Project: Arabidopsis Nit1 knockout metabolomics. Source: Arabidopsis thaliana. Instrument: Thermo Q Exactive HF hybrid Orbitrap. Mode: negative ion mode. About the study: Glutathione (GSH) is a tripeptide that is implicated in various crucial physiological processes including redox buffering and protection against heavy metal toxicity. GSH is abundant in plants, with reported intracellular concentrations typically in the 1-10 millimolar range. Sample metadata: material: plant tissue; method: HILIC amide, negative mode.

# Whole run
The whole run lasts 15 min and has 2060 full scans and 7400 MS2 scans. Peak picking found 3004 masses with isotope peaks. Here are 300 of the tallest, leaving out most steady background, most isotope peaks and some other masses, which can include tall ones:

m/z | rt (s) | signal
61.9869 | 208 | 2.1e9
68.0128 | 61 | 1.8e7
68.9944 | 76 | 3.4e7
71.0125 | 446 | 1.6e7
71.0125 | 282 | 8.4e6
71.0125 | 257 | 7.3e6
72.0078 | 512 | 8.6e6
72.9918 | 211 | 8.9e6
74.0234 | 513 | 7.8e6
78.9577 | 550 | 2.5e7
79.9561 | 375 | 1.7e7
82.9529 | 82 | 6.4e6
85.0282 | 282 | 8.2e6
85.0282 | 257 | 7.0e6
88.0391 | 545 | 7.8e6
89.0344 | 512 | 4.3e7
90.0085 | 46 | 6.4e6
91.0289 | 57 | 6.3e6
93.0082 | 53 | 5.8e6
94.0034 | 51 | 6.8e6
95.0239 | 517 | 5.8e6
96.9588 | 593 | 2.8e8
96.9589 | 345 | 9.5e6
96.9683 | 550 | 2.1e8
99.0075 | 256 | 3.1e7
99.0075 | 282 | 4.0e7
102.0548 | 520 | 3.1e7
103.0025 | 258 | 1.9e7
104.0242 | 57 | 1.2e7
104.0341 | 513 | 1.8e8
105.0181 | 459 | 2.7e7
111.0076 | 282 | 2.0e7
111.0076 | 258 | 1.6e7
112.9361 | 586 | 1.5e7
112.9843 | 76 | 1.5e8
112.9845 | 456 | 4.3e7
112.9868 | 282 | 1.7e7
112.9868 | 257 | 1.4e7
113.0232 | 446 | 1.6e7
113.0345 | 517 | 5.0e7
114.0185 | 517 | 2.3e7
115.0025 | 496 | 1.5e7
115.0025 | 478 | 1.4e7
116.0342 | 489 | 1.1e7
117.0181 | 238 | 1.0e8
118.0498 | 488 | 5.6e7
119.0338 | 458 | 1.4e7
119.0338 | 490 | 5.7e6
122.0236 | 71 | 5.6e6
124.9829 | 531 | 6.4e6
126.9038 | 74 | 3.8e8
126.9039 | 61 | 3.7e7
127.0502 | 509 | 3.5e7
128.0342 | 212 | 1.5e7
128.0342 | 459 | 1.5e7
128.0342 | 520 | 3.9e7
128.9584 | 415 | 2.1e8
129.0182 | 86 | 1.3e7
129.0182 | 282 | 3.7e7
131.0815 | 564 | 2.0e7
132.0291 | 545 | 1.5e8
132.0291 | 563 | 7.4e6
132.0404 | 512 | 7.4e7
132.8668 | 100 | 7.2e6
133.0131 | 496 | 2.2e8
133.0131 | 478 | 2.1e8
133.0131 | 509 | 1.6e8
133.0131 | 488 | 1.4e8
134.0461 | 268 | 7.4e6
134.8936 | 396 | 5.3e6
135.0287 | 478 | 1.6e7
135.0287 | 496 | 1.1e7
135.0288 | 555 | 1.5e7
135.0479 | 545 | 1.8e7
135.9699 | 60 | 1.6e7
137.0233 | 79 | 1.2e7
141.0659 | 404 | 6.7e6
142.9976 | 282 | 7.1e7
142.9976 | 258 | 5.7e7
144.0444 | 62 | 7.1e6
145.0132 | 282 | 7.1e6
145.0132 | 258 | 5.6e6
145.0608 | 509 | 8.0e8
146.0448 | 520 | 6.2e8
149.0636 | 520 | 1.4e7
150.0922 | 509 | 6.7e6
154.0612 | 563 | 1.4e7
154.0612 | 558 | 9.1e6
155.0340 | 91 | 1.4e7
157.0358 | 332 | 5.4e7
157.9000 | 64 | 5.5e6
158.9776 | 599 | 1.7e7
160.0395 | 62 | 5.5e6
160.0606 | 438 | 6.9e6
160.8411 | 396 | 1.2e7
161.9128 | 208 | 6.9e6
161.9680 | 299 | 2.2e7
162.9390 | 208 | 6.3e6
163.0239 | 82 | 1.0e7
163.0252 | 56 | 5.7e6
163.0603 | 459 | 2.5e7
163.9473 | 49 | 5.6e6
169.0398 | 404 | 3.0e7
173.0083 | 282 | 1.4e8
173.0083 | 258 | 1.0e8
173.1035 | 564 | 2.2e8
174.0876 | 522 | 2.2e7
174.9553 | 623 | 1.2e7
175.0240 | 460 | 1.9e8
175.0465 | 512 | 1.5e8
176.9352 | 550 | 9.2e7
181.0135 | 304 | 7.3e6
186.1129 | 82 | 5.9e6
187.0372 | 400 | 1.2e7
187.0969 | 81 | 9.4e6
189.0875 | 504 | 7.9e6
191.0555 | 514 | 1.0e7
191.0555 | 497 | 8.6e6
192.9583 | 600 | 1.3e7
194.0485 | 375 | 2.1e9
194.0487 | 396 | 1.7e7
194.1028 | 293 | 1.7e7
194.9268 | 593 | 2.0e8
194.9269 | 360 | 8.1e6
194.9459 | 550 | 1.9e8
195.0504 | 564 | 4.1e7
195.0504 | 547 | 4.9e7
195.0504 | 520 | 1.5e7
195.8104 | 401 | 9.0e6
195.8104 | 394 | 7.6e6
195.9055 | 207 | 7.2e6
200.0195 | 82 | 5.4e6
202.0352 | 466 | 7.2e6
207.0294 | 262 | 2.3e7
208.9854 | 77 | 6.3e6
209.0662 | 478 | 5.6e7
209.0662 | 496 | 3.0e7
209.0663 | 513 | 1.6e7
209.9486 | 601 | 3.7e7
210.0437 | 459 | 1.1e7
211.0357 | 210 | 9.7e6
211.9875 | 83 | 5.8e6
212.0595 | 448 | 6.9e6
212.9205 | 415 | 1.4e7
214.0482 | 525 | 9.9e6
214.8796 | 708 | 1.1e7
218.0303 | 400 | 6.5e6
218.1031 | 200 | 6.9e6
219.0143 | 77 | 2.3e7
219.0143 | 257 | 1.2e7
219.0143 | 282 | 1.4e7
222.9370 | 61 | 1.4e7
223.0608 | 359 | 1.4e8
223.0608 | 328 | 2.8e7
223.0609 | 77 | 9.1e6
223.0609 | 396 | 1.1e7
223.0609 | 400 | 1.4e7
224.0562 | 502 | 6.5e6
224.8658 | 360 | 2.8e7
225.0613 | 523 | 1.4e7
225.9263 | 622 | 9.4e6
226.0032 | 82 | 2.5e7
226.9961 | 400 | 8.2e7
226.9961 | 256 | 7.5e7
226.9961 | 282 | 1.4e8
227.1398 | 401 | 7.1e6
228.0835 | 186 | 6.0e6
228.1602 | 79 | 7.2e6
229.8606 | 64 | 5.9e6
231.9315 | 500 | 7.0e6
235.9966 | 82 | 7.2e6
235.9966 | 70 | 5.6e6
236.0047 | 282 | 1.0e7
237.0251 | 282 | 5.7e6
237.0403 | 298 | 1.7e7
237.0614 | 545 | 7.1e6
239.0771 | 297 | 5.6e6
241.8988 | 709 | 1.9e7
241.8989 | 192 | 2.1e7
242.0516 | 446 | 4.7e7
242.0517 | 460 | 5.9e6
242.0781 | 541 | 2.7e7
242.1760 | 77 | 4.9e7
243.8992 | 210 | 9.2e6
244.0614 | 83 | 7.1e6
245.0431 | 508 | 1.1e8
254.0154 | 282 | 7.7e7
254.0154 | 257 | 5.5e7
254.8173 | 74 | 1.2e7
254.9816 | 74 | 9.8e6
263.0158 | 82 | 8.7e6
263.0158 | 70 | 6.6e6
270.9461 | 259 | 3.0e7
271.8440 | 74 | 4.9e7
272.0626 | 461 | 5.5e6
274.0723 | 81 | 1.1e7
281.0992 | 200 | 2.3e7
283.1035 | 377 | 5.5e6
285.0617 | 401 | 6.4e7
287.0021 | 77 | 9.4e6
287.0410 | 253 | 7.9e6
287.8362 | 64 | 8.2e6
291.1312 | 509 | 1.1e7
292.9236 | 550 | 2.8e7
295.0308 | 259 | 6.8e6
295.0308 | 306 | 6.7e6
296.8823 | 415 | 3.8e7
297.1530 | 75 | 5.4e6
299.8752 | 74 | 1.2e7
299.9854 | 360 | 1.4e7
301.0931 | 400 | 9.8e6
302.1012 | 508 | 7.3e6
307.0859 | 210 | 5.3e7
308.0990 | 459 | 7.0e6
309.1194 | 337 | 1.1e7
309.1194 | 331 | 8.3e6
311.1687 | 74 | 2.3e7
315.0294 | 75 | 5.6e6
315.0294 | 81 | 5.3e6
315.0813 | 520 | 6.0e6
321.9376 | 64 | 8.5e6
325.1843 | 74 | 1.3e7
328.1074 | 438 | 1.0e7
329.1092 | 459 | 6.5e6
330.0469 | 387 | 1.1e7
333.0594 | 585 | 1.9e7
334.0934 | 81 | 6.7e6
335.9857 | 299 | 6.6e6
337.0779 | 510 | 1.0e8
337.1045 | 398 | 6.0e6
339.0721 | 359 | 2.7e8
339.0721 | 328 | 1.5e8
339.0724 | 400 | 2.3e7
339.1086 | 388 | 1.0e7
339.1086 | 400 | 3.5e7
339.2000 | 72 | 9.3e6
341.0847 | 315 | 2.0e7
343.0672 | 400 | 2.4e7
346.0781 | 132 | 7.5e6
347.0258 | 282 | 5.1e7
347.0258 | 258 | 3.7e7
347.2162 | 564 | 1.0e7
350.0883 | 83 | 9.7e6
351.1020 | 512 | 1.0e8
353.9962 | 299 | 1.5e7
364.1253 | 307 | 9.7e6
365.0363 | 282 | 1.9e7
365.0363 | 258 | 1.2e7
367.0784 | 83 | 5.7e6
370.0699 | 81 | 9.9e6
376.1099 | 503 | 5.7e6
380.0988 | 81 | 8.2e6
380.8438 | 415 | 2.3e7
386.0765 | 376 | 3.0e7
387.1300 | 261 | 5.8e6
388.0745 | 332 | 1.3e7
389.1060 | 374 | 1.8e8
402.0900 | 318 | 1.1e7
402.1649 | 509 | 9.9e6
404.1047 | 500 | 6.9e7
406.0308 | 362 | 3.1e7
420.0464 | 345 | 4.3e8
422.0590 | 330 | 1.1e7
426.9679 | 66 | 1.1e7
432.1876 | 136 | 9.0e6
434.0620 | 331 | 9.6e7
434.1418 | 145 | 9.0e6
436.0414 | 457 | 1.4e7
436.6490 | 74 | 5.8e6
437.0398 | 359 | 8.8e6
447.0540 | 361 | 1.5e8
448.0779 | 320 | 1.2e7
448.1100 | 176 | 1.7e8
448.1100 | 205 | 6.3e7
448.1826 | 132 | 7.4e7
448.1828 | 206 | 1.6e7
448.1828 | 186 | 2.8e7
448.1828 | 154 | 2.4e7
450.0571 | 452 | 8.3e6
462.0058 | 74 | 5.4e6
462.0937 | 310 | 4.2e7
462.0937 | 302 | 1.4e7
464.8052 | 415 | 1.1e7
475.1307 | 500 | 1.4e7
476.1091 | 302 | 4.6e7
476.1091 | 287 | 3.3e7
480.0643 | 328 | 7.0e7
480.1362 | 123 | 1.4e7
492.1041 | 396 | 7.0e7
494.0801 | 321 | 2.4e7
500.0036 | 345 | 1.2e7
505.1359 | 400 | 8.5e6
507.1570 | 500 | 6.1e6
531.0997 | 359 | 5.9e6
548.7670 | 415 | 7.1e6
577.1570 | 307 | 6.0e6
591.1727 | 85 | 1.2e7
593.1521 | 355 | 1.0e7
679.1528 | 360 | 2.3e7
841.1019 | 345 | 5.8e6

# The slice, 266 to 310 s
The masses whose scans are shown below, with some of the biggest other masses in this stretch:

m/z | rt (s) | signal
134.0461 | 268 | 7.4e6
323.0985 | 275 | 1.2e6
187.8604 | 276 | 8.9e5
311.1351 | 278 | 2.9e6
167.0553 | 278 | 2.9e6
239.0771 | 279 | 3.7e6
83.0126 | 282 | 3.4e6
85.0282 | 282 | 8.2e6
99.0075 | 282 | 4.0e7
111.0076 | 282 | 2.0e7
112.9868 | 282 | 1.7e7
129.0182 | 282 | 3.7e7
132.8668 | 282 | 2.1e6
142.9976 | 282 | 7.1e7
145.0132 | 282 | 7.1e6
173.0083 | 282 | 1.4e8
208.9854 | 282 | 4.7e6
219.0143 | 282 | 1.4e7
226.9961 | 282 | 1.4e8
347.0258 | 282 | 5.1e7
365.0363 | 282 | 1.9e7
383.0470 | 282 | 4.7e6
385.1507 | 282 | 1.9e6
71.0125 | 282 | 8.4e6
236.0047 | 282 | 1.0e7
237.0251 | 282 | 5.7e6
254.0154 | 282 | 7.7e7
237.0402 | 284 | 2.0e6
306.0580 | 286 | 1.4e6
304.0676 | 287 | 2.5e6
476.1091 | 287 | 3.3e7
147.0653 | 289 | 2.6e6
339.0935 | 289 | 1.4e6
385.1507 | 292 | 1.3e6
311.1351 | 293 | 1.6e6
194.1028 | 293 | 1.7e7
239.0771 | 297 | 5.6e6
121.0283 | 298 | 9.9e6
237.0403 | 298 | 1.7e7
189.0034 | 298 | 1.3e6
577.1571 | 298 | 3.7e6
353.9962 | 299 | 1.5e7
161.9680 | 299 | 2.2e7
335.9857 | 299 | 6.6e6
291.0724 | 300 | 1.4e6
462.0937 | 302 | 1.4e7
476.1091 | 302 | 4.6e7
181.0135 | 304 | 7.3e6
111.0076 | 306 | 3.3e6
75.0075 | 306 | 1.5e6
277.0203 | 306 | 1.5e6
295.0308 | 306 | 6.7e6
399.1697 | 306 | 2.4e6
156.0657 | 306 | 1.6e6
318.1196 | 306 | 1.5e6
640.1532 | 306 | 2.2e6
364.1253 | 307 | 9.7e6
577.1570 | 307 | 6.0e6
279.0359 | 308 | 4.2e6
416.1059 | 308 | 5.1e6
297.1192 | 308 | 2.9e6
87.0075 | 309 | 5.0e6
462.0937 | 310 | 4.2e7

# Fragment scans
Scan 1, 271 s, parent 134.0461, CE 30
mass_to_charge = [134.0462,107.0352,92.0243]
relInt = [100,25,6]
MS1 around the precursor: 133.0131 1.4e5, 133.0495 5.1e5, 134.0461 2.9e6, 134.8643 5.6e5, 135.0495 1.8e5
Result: [M-H]- of C5H5N5; best candidate, uncertain: Adenine, Nc1nc[nH]c2ncnc1-2. This scan alone may not settle the call. (p = 0.64).
Candidates for C5H5N5 [M-H]-, with the chance of each: Adenine, Nc1nc[nH]c2ncnc1-2 (64%); 3H-imidazo[4,5-b]pyrazin-5-amine, Nc1cnc2nc[nH]c2n1 (5%); 2-Aminopurine, Nc1ncc2[nH]cnc2n1 (4%); 4-amino-1H-imidazole-5-carboximidoyl isocyanide, [C-]#[N+]C(=N)c1[nH]cnc1N (4%); something else (23%)
Assigned peaks: 134.0462 C5H4N5- precursor; 107.0352 C4H3N4- loss of HCN; 92.0243 C4H2N3- loss of CH2N2

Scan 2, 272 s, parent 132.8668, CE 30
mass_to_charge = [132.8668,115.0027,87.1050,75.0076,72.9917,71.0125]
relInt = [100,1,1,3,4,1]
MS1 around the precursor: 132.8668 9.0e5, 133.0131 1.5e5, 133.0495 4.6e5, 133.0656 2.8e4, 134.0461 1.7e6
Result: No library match. Formula: undetermined.

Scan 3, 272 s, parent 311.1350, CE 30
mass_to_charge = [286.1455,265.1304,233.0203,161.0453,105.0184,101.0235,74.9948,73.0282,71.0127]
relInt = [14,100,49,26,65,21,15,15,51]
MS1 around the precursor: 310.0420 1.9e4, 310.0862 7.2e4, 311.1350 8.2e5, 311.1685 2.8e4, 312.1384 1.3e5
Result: The ion is C12H23O9-. (p = 0.97).
Assigned peaks: 161.0453 C6H9O5-; 105.0184 C3H5O4-; 101.0235 C4H5O3-; 73.0282 C3H5O2-; 71.0127 C3H3O2-

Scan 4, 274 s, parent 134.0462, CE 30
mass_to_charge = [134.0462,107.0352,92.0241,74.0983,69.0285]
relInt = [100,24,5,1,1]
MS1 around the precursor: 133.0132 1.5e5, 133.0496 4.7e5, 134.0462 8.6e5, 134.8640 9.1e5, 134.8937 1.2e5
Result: [M-H]- of C5H5N5; best candidate, uncertain: Adenine, Nc1nc[nH]c2ncnc1-2. (p = 0.68).
Candidates for C5H5N5 [M-H]-, with the chance of each: Adenine, Nc1nc[nH]c2ncnc1-2 (68%); 3H-imidazo[4,5-b]pyrazin-5-amine, Nc1cnc2nc[nH]c2n1 (6%); 2-Aminopurine, Nc1ncc2[nH]cnc2n1 (6%); something else (20%)
Assigned peaks: 134.0462 C5H4N5- precursor; 107.0352 C4H3N4- loss of HCN; 92.0241 C4H2N3- loss of CH2N2

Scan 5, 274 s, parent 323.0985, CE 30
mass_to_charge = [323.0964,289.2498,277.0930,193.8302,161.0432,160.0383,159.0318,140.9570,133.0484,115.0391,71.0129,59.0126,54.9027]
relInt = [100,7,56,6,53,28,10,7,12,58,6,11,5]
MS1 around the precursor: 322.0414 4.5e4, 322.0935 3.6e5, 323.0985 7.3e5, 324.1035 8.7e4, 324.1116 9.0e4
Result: Ion formula probably C12H19O10-. (p = 0.80).
Assigned peaks: 323.0964 C12H19O10- precursor; 277.0930 C11H17O8- loss of CH2O2; 161.0432 C6H9O5-; 133.0484 C5H9O4-; 115.0391 C5H7O3-; 71.0129 C3H3O2-; 59.0126 C2H3O2-

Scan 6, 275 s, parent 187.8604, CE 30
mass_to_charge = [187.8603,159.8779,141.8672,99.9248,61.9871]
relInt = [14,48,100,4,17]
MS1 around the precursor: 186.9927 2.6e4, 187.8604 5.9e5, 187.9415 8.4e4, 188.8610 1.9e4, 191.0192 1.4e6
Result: Reads as inorganic or metal-containing ion. (p = 0.80)

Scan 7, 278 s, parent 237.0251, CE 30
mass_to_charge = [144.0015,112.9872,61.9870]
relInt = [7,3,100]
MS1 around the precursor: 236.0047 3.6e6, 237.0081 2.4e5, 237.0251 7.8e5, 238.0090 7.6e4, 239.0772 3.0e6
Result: Reads as inorganic or metal-containing ion. (p = 0.80)

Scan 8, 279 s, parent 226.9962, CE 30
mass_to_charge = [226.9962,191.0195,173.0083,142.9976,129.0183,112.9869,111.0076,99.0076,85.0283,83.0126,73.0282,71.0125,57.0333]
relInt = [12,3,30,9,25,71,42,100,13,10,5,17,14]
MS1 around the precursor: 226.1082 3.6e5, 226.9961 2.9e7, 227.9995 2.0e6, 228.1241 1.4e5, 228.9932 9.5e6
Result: Likely formula C6H9ClO7 ([M-H]-, ion C6H8ClO7-). (p = 0.81).
Candidates, with the chance of each: O=C1OC(C(O)CO)C2(O)OC12O as [M+Cl]- (8%); 5-[(1S)-1,2-dihydroxyethyl]-4-hydroperoxyoxolane-2,3-dione, O=C1OC(C(O)CO)C(OO)C1=O as [M+Cl]- (7%); 5-[(1S)-1,2-dihydroxyethyl]-3,3-dihydroxyoxolane-2,4-dione, O=C1OC(C(O)CO)C(=O)C1(O)O as [M+Cl]- (6%); O=C(O)C(O)C(O)C(Cl)C(O)C(=O)O as [M-H]- (in silico) (4%); something else (75%)
Assigned peaks: 226.9962 C6H8ClO7- precursor; 173.0083 C6H5O6-; 142.9976 C5H3O5-; 129.0183 C5H5O4- loss of CH3ClO3; 112.9869 C4HO4-; 111.0076 C5H3O3-; 99.0076 C4H3O3-; 85.0283 C4H5O2-; 83.0126 C4H3O2-; 73.0282 C3H5O2-; 71.0125 C3H3O2-; 57.0333 C3H5O-

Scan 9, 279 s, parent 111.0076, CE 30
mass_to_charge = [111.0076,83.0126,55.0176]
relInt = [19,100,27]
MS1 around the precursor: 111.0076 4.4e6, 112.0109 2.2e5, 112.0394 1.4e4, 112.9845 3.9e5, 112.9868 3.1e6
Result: Elutes with scan 8, whose fragments include this mass, so it may be a piece formed before the scan. Going by this scan only: Likely formula C5H4O3 ([M-H]-, ion C5H3O3-). This scan alone may not settle the call. (p = 0.84).
Candidates for C5H4O3 [M-H]-, with the chance of each: 3-hydroxy-2H-pyran-2-one, O=c1occcc1O (26%); 3-Hydroxy-4H-pyran-4-one, O=c1ccocc1O (5%); something else (69%)
Assigned peaks: 111.0076 C5H3O3- precursor; 83.0126 C4H3O2- loss of CO; 55.0176 C3H3O- loss of C2O2

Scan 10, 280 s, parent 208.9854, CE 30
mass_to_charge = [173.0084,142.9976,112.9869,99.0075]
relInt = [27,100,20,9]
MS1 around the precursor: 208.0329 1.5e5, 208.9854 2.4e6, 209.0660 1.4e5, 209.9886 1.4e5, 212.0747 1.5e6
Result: Comes out with scan 8, and the two masses fit one molecule, C6H9ClO7, as [M-H]- there and [M-H-H2O]- here. Without that clue: [M+Cl]- of C6H6O6; best candidate, uncertain: Dehydroascorbic acid, O=C1OC(C(O)CO)C(=O)C1=O. (p = 0.53).
Candidates for C6H6O6 [M+Cl]-, with the chance of each: Dehydroascorbic acid, O=C1OC(C(O)CO)C(=O)C1=O (53%); something else (47%)
Assigned peaks: 173.0084 C6H5O6- loss of HCl; 142.9976 C5H3O5- loss of CH3ClO; 112.9869 C4HO4- loss of C2H5ClO2; 99.0075 C4H3O3-

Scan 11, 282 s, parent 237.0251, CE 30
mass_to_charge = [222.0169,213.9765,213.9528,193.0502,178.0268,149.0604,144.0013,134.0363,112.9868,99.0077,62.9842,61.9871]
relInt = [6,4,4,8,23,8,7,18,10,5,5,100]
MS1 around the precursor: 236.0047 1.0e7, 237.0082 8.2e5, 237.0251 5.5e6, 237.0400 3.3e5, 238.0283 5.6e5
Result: The ion is C7H9O9-. Another ion of the same compound would help confirm this. Some main peaks are unassigned, so the spectrum may be mixed.

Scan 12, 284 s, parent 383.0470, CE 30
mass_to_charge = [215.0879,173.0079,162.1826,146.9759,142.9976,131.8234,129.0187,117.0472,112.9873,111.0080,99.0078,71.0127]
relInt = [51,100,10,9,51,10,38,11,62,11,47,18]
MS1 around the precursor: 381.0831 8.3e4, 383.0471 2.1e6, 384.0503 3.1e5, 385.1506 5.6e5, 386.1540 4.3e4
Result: Ion formula probably C12H15O14-. (p = 0.82).
Candidates for C6H8O7 [2M-H]-, with the chance of each: 5-[(1S)-1,2-dihydroxyethyl]-3,4,5-trihydroxyfuran-2-one, O=C1OC(O)(C(O)CO)C(O)=C1O (19%); 5-[(1S)-1,2-dihydroxyethyl]-3,3-dihydroxyoxolane-2,4-dione, O=C1OC(C(O)CO)C(=O)C1(O)O (15%); 1-(hydroxymethyl)ethane-1,1,2-tricarboxylic acid, O=C(O)CC(CO)(C(=O)O)C(=O)O (5%); something else (61%)
Assigned peaks: 173.0079 C6H5O6-; 142.9976 C5H3O5-; 129.0187 C5H5O4-; 112.9873 C4HO4-; 111.0080 C5H3O3-; 99.0078 C4H3O3-; 71.0127 C3H3O2-

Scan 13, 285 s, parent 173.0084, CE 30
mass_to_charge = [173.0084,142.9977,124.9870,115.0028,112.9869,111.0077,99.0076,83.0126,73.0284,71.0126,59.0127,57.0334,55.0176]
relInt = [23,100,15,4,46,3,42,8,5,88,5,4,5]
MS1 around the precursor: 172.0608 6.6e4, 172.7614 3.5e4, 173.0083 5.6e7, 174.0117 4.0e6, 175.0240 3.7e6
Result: Comes out with scan 10, and together they fit one molecule, C6H6O6, as [M+Cl]- there and [M-H]- here. Neutral formula C6H6O6 ([M-H]-); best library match Dehydroascorbic acid, SMILES O=C1OC(C(O)CO)C(=O)C1=O. (Organoheterocyclic compounds > Lactones).
Assigned peaks: 173.0084 C6H5O6- precursor; 142.9977 C5H3O5- loss of CH2O; 115.0028 C4H3O4- loss of C2H2O2; 112.9869 C4HO4- (piece *C1OC(=O)C(=O)C1=O); 111.0077 C5H3O3- loss of CH2O3; 99.0076 C4H3O3- loss of C2H2O3; 83.0126 C4H3O2- loss of C2H2O4; 73.0284 C3H5O2- loss of C3O4; 71.0126 C3H3O2-; 59.0127 C2H3O2- acetate or sugar cross-ring ion; 57.0334 C3H5O-; 55.0176 C3H3O-

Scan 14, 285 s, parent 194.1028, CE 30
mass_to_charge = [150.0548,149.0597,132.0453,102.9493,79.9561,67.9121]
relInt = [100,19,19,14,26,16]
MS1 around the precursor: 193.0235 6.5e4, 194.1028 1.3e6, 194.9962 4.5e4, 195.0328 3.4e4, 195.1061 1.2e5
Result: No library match. Formula: undetermined.

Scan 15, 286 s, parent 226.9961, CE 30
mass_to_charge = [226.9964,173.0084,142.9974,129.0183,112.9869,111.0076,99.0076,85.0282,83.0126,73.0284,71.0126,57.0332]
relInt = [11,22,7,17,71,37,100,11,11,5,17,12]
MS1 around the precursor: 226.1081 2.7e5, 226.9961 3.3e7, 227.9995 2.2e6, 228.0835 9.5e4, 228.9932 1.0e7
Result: Elutes with scan 11, and together they fit one molecule, C6H8O7, as [M+HCOO]- there and [M+Cl]- here. So this ion is probably C6H8ClO7-.
Candidates, with the chance of each: O=C1OC(C(O)CO)C2(O)OC12O as [M+Cl]- (8%); 5-[(1S)-1,2-dihydroxyethyl]-4-hydroperoxyoxolane-2,3-dione, O=C1OC(C(O)CO)C(OO)C1=O as [M+Cl]- (7%); 5-[(1S)-1,2-dihydroxyethyl]-3,3-dihydroxyoxolane-2,4-dione, O=C1OC(C(O)CO)C(=O)C1(O)O as [M+Cl]- (6%); O=C(O)C(O)C(O)C(Cl)C(O)C(=O)O as [M-H]- (in silico) (4%); something else (75%)
Assigned peaks: 226.9964 C6H8ClO7- precursor; 173.0084 C6H5O6-; 142.9974 C5H3O5-; 129.0183 C5H5O4- loss of CH3ClO3; 112.9869 C4HO4-; 111.0076 C5H3O3-; 99.0076 C4H3O3-; 85.0282 C4H5O2-; 83.0126 C4H3O2-; 73.0284 C3H5O2-; 71.0126 C3H3O2-; 57.0332 C3H5O-

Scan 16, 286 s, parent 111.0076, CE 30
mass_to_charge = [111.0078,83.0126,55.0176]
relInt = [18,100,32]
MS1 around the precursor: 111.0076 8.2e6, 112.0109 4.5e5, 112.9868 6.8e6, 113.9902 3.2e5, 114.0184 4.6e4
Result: Comes out with scan 8, whose fragments include this mass, so it may be a piece formed before the scan. Going by this scan only: Likely formula C5H4O3 ([M-H]-, ion C5H3O3-). This scan alone may not settle the call. (p = 0.84).
Candidates for C5H4O3 [M-H]-, with the chance of each: 3-hydroxy-2H-pyran-2-one, O=c1occcc1O (26%); 3-Hydroxy-4H-pyran-4-one, O=c1ccocc1O (5%); something else (69%)
Assigned peaks: 111.0078 C5H3O3- precursor; 83.0126 C4H3O2- loss of CO; 55.0176 C3H3O- loss of C2O2

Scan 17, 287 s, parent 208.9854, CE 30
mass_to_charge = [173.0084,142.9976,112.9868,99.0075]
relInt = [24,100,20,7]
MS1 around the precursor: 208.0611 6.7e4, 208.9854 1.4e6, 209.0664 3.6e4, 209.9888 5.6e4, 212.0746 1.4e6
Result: Comes out with scan 13, and the two masses fit one molecule, C6H6O6, as [M-H]- there and [M+Cl]- here. [M+Cl]- of C6H6O6; best candidate, uncertain: Dehydroascorbic acid, O=C1OC(C(O)CO)C(=O)C1=O. (p = 0.53).
Candidates for C6H6O6 [M+Cl]-, with the chance of each: Dehydroascorbic acid, O=C1OC(C(O)CO)C(=O)C1=O (53%); something else (47%)
Assigned peaks: 173.0084 C6H5O6- loss of HCl; 142.9976 C5H3O5- loss of CH3ClO; 112.9868 C4HO4- loss of C2H5ClO2; 99.0075 C4H3O3-

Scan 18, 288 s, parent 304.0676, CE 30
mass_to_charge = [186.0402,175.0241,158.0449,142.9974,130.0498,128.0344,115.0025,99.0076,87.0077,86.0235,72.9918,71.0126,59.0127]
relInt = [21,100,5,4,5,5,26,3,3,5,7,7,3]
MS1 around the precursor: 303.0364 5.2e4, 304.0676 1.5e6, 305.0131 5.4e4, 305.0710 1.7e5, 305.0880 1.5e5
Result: Likely formula C11H15NO9 ([M-H]-, ion C11H14NO9-). (p = 0.77).
Assigned peaks: 186.0402 C7H8NO5-; 175.0241 C6H7O6-; 158.0449 C6H8NO4-; 142.9974 C5H3O5-; 130.0498 C5H8NO3-; 128.0344 C5H6NO3-; 115.0025 C4H3O4-; 86.0235 C3H4NO2-; 72.9918 C2HO3-; 71.0126 C3H3O2-

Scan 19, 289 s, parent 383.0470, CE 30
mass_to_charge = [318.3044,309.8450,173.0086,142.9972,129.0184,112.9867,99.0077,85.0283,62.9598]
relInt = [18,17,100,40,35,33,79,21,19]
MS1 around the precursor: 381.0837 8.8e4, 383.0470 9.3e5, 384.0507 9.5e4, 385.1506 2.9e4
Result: Ion formula probably C12H15O14-. (p = 0.82).
Candidates for C6H8O7 [2M-H]-, with the chance of each: 5-[(1S)-1,2-dihydroxyethyl]-3,4,5-trihydroxyfuran-2-one, O=C1OC(O)(C(O)CO)C(O)=C1O (19%); 5-[(1S)-1,2-dihydroxyethyl]-3,3-dihydroxyoxolane-2,4-dione, O=C1OC(C(O)CO)C(=O)C1(O)O (15%); 1-(hydroxymethyl)ethane-1,1,2-tricarboxylic acid, O=C(O)CC(CO)(C(=O)O)C(=O)O (5%); something else (61%)
Assigned peaks: 173.0086 C6H5O6-; 142.9972 C5H3O5-; 129.0184 C5H5O4-; 112.9867 C4HO4-; 99.0077 C4H3O3-; 85.0283 C4H5O2-

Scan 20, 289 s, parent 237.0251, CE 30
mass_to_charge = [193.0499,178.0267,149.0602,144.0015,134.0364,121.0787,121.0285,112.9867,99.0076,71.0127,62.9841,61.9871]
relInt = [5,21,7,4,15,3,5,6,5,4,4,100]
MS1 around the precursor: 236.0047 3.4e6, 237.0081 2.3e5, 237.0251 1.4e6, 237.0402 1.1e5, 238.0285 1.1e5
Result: Reads as inorganic or metal-containing ion. This scan alone may not settle the call. (p = 0.78)

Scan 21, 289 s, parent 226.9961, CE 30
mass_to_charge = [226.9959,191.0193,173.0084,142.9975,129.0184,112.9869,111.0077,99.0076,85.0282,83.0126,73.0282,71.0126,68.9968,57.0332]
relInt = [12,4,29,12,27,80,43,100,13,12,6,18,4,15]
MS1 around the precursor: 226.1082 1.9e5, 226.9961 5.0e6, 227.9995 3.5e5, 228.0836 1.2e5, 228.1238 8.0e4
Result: Elutes with scan 11, and the two masses fit one molecule, C6H8O7, as [M+HCOO]- there and [M+Cl]- here. The ion is then C6H8ClO7-.
Candidates, with the chance of each: O=C1OC(C(O)CO)C2(O)OC12O as [M+Cl]- (8%); 5-[(1S)-1,2-dihydroxyethyl]-4-hydroperoxyoxolane-2,3-dione, O=C1OC(C(O)CO)C(OO)C1=O as [M+Cl]- (7%); 5-[(1S)-1,2-dihydroxyethyl]-3,3-dihydroxyoxolane-2,4-dione, O=C1OC(C(O)CO)C(=O)C1(O)O as [M+Cl]- (6%); O=C(O)C(O)C(O)C(Cl)C(O)C(=O)O as [M-H]- (in silico) (4%); something else (75%)
Assigned peaks: 226.9959 C6H8ClO7- precursor; 191.0193 C6H7O7- loss of HCl; 173.0084 C6H5O6-; 142.9975 C5H3O5-; 129.0184 C5H5O4- loss of CH3ClO3; 112.9869 C4HO4-; 111.0077 C5H3O3-; 99.0076 C4H3O3-; 85.0282 C4H5O2-; 83.0126 C4H3O2-; 73.0282 C3H5O2-; 71.0126 C3H3O2-; 57.0332 C3H5O-

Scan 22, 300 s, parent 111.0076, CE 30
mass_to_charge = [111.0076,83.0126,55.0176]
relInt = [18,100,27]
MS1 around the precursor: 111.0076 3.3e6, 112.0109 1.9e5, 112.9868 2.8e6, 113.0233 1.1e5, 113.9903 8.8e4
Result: Likely formula C5H4O3 ([M-H]-, ion C5H3O3-). This scan alone may not settle the call. (p = 0.71).
Candidates for C5H4O3 [M-H]-, with the chance of each: 3-hydroxy-2H-pyran-2-one, O=c1occcc1O (22%); 3-Hydroxy-4H-pyran-4-one, O=c1ccocc1O (3%); something else (75%)
Assigned peaks: 111.0076 C5H3O3- precursor; 83.0126 C4H3O2- loss of CO; 55.0176 C3H3O- loss of C2O2

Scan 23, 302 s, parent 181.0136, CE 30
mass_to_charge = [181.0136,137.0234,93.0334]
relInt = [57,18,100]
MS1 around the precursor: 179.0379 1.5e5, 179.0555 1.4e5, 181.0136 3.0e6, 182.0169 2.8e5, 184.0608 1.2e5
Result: Likely formula C8H6O5 ([M-H]-, ion C8H5O5-). (p = 0.86).
Candidates for C8H6O5 [M-H]-, with the chance of each: 2-hydroxyisophthalic acid, O=C(O)c1cccc(C(=O)O)c1O (22%); 4-Hydroxyisophthalic acid, O=C(O)c1ccc(O)c(C(=O)O)c1 (8%); 5-Hydroxyisophthalic acid, O=C(O)c1cc(O)cc(C(=O)O)c1 (7%); 3-Hydroxyphthalic acid, O=C(O)c1cccc(O)c1C(=O)O (6%); 2-Hydroxyterephthalic acid, O=C(O)c1ccc(C(=O)O)c(O)c1 (5%); something else (52%)
Assigned peaks: 181.0136 C8H5O5- precursor; 137.0234 C7H5O3- loss of CO2; 93.0334 C6H5O- loss of C2O4

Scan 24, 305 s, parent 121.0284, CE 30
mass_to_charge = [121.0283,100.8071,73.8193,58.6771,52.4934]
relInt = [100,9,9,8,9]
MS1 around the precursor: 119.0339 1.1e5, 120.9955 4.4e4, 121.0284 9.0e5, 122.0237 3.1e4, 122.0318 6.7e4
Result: Ion formula probably C7H5O2-. May be an in-source fragment.

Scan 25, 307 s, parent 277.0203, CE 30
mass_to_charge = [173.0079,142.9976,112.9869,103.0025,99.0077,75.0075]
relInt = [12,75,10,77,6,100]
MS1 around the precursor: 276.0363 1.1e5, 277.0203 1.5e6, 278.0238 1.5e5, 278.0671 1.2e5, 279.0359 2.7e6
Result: Likely formula C9H10O10 ([M-H]-, ion C9H9O10-). (p = 0.71).
Assigned peaks: 173.0079 C6H5O6-; 142.9976 C5H3O5-; 112.9869 C4HO4-; 103.0025 C3H3O4-; 99.0077 C4H3O3-; 75.0075 C2H3O3-

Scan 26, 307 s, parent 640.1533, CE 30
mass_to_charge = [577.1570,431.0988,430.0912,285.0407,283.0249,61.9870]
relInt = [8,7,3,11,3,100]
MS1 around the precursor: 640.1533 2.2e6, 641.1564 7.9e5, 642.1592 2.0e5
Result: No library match. Formula candidates: C27H30NO17- 0.45; C24H34NO17S- 0.24.

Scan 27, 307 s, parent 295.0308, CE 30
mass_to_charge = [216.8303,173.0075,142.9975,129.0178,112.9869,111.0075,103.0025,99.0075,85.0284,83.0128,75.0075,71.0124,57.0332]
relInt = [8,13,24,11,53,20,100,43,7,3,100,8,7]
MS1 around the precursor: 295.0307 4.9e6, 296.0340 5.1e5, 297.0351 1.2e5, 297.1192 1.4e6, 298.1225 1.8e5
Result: Likely formula C9H12O11 ([M-H]-, ion C9H11O11-). (p = 0.82).
Assigned peaks: 173.0075 C6H5O6-; 142.9975 C5H3O5-; 129.0178 C5H5O4-; 112.9869 C4HO4-; 111.0075 C5H3O3-; 103.0025 C3H3O4-; 99.0075 C4H3O3-; 85.0284 C4H5O2-; 75.0075 C2H3O3-; 71.0124 C3H3O2-; 57.0332 C3H5O-

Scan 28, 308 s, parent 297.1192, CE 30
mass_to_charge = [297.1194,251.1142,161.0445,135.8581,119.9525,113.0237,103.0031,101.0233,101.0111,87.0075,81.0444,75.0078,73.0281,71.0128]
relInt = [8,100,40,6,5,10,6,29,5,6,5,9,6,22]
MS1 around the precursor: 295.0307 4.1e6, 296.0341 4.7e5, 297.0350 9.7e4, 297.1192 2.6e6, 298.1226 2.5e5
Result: The ion is C11H21O9-. (p = 1.00).
Assigned peaks: 297.1194 C11H21O9- precursor; 161.0445 C6H9O5-; 113.0237 C5H5O3-; 103.0031 C3H3O4-; 101.0233 C4H5O3-; 87.0075 C3H3O3-; 75.0078 C2H3O3-; 73.0281 C3H5O2-; 71.0128 C3H3O2-

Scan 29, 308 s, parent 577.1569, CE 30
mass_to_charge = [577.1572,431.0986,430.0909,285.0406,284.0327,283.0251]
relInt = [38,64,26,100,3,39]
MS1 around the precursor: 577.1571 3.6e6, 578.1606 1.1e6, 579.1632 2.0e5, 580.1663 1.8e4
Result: [M-H]-, C27H30O14, CC1OC(Oc2cc(O)c3c(=O)c(OC4OC(C)C(O)C(O)C4O)c(-c4ccc(O)cc4)oc3c2)C(O)C(O)C1O, Kaempferitrin [level 2] Regioisomers cannot be ruled out by MS2. Belongs to Phenylpropanoids and polyketides / Flavonoids.
Assigned peaks: 577.1572 C27H29O14- precursor; 431.0986 C21H19O10-

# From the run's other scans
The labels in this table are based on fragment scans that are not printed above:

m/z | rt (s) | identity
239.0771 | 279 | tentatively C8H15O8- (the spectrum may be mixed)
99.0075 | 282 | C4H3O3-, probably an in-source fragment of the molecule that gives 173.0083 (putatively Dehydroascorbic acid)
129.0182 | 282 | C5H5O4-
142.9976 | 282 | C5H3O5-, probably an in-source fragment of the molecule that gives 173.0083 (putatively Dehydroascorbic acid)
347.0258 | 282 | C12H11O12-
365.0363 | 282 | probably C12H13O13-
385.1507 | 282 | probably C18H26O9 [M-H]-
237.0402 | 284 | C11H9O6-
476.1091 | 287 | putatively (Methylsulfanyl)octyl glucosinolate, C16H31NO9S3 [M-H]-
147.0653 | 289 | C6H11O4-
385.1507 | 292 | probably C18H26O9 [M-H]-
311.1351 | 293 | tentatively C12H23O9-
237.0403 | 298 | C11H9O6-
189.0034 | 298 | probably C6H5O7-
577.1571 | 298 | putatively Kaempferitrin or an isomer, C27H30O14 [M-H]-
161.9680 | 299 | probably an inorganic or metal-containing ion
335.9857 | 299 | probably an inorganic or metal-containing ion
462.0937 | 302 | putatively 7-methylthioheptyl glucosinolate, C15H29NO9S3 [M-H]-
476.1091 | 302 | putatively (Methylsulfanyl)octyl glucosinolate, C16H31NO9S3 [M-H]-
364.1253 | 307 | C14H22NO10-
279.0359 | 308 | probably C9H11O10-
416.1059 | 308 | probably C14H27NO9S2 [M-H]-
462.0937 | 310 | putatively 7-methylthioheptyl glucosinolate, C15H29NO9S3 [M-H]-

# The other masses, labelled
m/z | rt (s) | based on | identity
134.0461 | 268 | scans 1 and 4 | tentatively Adenine, C5H5N5 [M-H]-
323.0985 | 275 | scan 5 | tentatively C12H19O10-
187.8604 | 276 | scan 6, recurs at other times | probably an inorganic or metal-containing ion (perhaps background, or a peak's tail)
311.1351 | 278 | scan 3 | C12H23O9-
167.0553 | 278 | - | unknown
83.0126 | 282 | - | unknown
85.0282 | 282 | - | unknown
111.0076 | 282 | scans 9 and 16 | probably C5H4O3 [M-H]-
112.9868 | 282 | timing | probably an in-source fragment of the molecule that gives 173.0083 (putatively Dehydroascorbic acid)
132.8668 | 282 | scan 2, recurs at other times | unknown (perhaps background, or a peak's tail)
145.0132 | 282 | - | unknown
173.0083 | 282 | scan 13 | putatively Dehydroascorbic acid, C6H6O6 [M-H]-
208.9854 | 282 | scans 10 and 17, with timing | probably [M+Cl]- of the molecule that gives 173.0083 (putatively Dehydroascorbic acid)
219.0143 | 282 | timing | probably [M+HCOO]- of the molecule that gives 173.0083 (putatively Dehydroascorbic acid)
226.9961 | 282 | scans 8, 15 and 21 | probably C6H9ClO7 [M-H]-
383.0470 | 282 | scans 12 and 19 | tentatively C12H15O14-
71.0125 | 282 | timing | probably an in-source fragment of the molecule that gives 173.0083 (putatively Dehydroascorbic acid)
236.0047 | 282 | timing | probably [M+NO3]- of the molecule that gives 173.0083 (putatively Dehydroascorbic acid)
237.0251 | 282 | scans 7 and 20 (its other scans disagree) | probably an inorganic or metal-containing ion
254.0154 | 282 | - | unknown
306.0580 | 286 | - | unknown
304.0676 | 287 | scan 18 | probably C11H15NO9 [M-H]-
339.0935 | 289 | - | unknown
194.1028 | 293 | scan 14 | unknown
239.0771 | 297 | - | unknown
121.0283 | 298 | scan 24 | tentatively C7H5O2-
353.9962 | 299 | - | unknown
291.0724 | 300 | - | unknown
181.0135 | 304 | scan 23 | probably C8H6O5 [M-H]-
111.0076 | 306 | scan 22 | probably C5H4O3 [M-H]-
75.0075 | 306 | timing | probably an in-source fragment of the molecule that gives 295.0308 (C9H12O11)
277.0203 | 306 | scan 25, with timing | probably [M-H-H2O]- of the molecule that gives 295.0308 (C9H12O11)
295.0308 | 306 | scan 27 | probably C9H12O11 [M-H]-
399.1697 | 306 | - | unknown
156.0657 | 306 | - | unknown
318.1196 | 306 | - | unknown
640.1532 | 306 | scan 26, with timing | probably [M+NO3]- of the molecule that gives 577.1570 (putatively Kaempferitrin or an isomer)
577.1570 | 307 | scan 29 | putatively Kaempferitrin or an isomer, C27H30O14 [M-H]-
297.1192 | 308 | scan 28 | C11H21O9-
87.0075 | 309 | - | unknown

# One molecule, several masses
- At 282 s, 8 masses probably come from one molecule, putatively Dehydroascorbic acid (C6H6O6): 173.0083 [M-H]-, 219.0143 [M+HCOO]-, 208.9854 [M+Cl]-, 236.0047 [M+NO3]-, 71.0125 fragment, 99.0075 fragment, 112.9868 fragment and 142.9976 fragment.
- At 306 s, 3 masses probably come from one molecule, C9H12O11: 295.0308 [M-H]-, 277.0203 [M-H-H2O]- and 75.0075 fragment.
- At 307 s, 2 masses probably come from one molecule, putatively Kaempferitrin or an isomer (C27H30O14): 577.1570 [M-H]- and 640.1532 [M+NO3]-.